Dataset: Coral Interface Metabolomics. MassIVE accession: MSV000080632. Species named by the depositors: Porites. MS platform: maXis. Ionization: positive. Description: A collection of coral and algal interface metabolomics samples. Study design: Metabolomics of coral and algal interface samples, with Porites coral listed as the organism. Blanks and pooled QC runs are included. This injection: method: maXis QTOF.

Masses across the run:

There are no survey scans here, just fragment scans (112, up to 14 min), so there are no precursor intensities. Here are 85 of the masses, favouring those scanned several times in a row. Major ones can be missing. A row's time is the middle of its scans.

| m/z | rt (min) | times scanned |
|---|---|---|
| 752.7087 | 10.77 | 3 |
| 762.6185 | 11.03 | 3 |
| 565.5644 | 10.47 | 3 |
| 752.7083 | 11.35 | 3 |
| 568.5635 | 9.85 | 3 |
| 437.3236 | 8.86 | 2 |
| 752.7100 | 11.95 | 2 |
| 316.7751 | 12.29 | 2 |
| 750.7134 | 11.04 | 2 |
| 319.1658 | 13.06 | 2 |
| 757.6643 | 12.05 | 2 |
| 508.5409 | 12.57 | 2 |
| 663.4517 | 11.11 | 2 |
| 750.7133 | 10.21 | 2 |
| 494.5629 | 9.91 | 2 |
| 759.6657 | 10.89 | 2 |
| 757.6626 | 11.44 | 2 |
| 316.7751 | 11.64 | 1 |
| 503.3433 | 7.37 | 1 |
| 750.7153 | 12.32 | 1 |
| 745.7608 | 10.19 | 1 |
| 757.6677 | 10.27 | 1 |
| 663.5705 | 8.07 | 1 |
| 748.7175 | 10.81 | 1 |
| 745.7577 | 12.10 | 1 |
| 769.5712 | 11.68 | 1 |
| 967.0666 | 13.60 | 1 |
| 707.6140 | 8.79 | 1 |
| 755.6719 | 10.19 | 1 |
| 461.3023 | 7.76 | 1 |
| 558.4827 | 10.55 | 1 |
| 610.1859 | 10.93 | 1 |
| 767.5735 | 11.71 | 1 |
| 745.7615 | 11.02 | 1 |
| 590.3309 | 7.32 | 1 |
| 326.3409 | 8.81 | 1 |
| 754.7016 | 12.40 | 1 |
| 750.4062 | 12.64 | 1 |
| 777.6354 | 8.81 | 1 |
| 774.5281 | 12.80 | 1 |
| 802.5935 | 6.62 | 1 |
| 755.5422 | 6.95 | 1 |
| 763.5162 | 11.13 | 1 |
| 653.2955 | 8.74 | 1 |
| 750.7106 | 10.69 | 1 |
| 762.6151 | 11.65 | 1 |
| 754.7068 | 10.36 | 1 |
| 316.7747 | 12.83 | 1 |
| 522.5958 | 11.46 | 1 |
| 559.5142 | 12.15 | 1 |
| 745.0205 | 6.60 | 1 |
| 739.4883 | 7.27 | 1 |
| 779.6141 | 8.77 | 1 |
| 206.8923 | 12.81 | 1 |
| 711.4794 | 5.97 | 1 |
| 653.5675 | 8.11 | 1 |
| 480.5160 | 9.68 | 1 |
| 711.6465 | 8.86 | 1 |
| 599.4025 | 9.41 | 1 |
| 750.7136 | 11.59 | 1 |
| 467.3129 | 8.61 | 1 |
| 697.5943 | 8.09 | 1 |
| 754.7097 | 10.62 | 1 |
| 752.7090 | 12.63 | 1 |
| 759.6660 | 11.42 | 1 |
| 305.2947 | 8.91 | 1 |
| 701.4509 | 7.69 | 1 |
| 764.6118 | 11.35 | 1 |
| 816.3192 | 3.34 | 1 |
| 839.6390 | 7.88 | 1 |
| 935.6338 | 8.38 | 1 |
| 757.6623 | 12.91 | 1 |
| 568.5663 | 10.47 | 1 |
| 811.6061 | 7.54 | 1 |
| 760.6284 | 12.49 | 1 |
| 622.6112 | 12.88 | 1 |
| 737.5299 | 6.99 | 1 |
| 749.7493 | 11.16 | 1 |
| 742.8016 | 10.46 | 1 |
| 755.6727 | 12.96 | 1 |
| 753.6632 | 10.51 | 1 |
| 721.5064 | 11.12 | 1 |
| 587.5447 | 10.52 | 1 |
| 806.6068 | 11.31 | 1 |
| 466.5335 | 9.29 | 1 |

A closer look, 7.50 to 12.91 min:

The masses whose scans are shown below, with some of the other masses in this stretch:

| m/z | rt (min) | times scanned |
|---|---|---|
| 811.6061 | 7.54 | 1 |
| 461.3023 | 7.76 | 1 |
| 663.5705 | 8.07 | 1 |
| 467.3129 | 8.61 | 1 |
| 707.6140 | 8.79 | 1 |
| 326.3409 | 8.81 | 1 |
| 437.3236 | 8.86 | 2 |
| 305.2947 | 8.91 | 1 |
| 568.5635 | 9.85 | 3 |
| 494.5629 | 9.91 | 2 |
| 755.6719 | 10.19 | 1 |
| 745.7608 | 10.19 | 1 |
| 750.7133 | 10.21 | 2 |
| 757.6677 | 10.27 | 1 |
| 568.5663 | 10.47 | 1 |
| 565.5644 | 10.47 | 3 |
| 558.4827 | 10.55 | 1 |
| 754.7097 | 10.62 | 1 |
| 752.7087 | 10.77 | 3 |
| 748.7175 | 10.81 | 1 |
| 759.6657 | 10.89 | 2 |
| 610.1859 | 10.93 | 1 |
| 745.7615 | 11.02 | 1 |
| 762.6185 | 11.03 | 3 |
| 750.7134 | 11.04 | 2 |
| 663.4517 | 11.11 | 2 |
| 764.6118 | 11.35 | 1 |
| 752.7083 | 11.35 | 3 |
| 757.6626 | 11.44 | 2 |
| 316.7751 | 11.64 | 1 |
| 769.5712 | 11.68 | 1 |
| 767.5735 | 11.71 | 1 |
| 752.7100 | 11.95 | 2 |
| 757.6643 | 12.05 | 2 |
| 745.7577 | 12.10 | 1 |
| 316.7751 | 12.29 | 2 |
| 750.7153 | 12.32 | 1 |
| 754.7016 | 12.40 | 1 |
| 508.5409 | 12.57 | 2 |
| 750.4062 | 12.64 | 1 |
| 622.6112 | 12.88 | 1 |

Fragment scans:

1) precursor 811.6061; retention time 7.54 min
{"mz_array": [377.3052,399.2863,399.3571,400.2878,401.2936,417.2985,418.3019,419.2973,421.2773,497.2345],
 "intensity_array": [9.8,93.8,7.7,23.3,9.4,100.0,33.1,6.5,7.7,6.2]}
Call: The ion is C48H84NaO8+.
Fragment ions: 399.2863: C24H40NaO3+; 377.3052: C24H41O3+

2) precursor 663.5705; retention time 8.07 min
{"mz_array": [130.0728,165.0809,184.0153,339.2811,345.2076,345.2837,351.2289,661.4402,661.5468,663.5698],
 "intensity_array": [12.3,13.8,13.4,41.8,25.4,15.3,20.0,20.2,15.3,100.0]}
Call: No confident formula. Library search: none.

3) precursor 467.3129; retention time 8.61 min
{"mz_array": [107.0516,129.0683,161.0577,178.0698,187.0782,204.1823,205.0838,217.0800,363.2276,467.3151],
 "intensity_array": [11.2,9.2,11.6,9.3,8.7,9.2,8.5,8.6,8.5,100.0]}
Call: Best ion formula, uncertain: C28H44NaO4+.

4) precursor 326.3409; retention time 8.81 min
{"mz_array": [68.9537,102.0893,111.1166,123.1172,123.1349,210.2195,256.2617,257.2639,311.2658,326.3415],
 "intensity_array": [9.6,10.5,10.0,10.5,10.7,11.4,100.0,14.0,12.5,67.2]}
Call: The ion is C21H44NO+.

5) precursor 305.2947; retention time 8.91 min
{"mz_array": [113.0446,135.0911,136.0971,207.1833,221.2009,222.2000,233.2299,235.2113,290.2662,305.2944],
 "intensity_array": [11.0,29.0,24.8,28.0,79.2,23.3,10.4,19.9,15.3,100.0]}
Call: Best ion formula, uncertain: C20H37N2+.

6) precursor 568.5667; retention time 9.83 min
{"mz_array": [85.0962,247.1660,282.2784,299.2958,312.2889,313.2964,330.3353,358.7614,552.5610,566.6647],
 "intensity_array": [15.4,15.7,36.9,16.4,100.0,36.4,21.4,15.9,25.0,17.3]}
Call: Best ion formula, uncertain: C36H74NO3+. Much of the strong signal is not assigned to this ion.

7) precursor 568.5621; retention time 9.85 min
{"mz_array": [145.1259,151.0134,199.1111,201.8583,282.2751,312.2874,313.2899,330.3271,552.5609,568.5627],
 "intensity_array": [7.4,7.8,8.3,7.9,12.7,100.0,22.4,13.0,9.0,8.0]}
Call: Best ion formula, uncertain: C36H74NO3+. A better scan would help confirm this.

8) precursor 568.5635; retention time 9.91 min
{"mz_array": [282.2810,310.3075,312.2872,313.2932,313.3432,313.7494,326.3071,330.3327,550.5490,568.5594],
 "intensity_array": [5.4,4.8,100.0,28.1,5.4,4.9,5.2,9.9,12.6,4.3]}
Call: Best ion formula, uncertain: C36H74NO3+. A better scan would help confirm this.

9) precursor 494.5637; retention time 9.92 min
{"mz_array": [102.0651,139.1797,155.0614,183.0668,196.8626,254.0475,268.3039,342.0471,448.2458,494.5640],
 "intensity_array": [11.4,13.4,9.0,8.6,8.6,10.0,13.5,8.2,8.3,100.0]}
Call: Best ion formula, uncertain: C34H72N+. A better scan would help confirm this.

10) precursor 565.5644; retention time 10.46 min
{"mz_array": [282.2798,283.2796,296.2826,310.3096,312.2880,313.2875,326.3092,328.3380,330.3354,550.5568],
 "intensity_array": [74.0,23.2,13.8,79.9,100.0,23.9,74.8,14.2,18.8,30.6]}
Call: The ion is C36H73N2O2+. A better scan would help confirm this.

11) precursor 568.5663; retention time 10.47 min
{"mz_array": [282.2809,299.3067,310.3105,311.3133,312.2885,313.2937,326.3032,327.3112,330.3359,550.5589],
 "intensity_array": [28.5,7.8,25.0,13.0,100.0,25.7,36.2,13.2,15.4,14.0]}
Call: The ion is C36H74NO3+.
Fragment ions: 330.3359: C20H44NO2+; 312.2885: C19H38NO2+; 310.3105: C20H40NO+

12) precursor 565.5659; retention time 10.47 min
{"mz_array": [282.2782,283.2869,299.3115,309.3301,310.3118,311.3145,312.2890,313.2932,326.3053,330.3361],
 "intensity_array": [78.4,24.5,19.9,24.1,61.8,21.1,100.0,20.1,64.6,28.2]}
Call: Best ion formula, uncertain: C36H73N2O2+.
Fragment ions: 330.3361: C20H44NO2+; 326.3053: C20H40NO2+; 312.2890: C19H38NO2+; 310.3118: C20H40NO+; 282.2782: C18H36NO+
Structure candidates for C36H72N2O2 [M+H]+, most likely first: N-[2-(hexadecanoylamino)ethyl]octadecanamide, CCCCCCCCCCCCCCCCCC(=O)NCCNC(=O)CCCCCCCCCCCCCCC, p=0.31; N-[4-(hexadecanoylamino)butyl]hexadecanamide, CCCCCCCCCCCCCCCC(=O)NCCCCNC(=O)CCCCCCCCCCCCCCC, p=0.05; none of these, p=0.64

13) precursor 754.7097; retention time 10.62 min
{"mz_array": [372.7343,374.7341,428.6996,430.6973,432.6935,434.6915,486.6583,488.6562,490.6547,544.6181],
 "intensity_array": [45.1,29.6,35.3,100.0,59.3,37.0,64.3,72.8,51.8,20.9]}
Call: No confident formula. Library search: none.

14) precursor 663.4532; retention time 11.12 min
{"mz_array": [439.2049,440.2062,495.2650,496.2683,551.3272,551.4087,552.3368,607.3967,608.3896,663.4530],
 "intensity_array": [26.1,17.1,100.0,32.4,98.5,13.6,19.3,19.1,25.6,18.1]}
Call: Likely Tris(2,4-di-tert-butylphenyl)phosphate, CC(C)(C)c1ccc(OP(=O)(Oc2ccc(C(C)(C)C)cc2C(C)(C)C)Oc2ccc(C(C)(C)C)cc2C(C)(C)C)c(C(C)(C)C)c1 or a close isomer (C42H63O4P, [M+H]+). Likely class: Organic phosphoric acids and derivatives.
Fragment ions: 663.4530: C42H64O4P+ (precursor); 552.3368: C34H49O4P+•; 551.3272: C34H48O4P+; 495.2650: C30H40O4P+; 439.2049: C26H32O4P+
Structure candidates for C42H63O4P [M+H]+, most likely first: Tris(2,4-di-tert-butylphenyl)phosphate, CC(C)(C)c1ccc(OP(=O)(Oc2ccc(C(C)(C)C)cc2C(C)(C)C)Oc2ccc(C(C)(C)C)cc2C(C)(C)C)c(C(C)(C)C)c1, p=0.43; tris(2,6-ditert-butylphenyl) phosphate, CC(C)(C)c1cccc(C(C)(C)C)c1OP(=O)(Oc1c(C(C)(C)C)cccc1C(C)(C)C)Oc1c(C(C)(C)C)cccc1C(C)(C)C, p=0.06; tris(2,3-ditert-butylphenyl) phosphate, CC(C)(C)c1cccc(OP(=O)(Oc2cccc(C(C)(C)C)c2C(C)(C)C)Oc2cccc(C(C)(C)C)c2C(C)(C)C)c1C(C)(C)C, p=0.03; none of these, p=0.48

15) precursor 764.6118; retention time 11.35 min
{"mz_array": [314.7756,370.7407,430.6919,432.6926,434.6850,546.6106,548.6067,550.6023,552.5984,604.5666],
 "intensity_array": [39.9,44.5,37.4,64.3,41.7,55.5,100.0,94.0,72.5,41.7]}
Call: No confident formula. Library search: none.

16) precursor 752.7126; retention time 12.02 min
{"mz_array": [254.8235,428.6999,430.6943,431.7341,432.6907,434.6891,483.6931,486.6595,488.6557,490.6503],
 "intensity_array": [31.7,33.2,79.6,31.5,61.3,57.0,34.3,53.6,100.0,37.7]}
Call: Best ion formula, uncertain: C47H94NO5+. Much of the strong signal is not assigned to this ion.

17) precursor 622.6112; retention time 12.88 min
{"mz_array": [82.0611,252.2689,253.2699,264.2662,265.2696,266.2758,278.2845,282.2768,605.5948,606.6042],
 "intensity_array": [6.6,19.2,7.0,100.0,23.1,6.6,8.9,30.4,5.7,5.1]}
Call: The ion is C40H80NO3+.

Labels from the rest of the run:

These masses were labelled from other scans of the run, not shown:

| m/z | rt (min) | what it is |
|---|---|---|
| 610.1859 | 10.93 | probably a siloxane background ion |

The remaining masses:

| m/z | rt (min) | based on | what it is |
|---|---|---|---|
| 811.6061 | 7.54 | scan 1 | C48H84NaO8+ |
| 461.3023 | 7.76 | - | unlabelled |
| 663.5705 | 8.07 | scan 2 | unlabelled |
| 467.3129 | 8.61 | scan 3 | tentatively C28H44NaO4+ |
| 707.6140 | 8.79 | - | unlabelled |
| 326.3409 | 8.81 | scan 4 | probably C21H44NO+ |
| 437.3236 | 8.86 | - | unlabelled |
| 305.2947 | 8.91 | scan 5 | tentatively C20H37N2+ |
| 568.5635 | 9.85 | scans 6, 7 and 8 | tentatively C36H74NO3+ (the spectrum may be mixed) |
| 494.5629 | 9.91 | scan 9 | tentatively C34H72N+ |
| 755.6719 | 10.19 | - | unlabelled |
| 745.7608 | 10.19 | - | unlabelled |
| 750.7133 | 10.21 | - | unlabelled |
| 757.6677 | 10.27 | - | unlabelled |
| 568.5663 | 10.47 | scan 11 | C36H74NO3+ |
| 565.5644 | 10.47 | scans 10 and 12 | probably C36H73N2O2+ |
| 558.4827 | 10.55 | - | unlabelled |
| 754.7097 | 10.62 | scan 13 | unlabelled |
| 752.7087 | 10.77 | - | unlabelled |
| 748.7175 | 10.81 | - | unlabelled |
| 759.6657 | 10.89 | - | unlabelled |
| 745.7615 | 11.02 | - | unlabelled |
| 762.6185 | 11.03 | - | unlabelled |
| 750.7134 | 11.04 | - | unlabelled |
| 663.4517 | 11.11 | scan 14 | likely Tris(2,4-di-tert-butylphenyl)phosphate or an isomer, C42H63O4P [M+H]+, usually a lab contaminant |
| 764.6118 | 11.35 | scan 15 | unlabelled |
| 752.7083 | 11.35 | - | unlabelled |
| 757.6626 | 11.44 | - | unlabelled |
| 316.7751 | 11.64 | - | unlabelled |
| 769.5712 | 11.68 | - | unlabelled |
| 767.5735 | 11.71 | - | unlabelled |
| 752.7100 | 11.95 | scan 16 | tentatively C47H94NO5+ (the spectrum may be mixed) |
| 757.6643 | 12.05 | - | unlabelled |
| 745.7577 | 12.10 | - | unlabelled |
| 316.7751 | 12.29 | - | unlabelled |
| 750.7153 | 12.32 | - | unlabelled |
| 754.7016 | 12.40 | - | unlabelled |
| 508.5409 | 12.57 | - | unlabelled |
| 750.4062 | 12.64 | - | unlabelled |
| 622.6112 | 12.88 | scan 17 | probably C40H80NO3+ |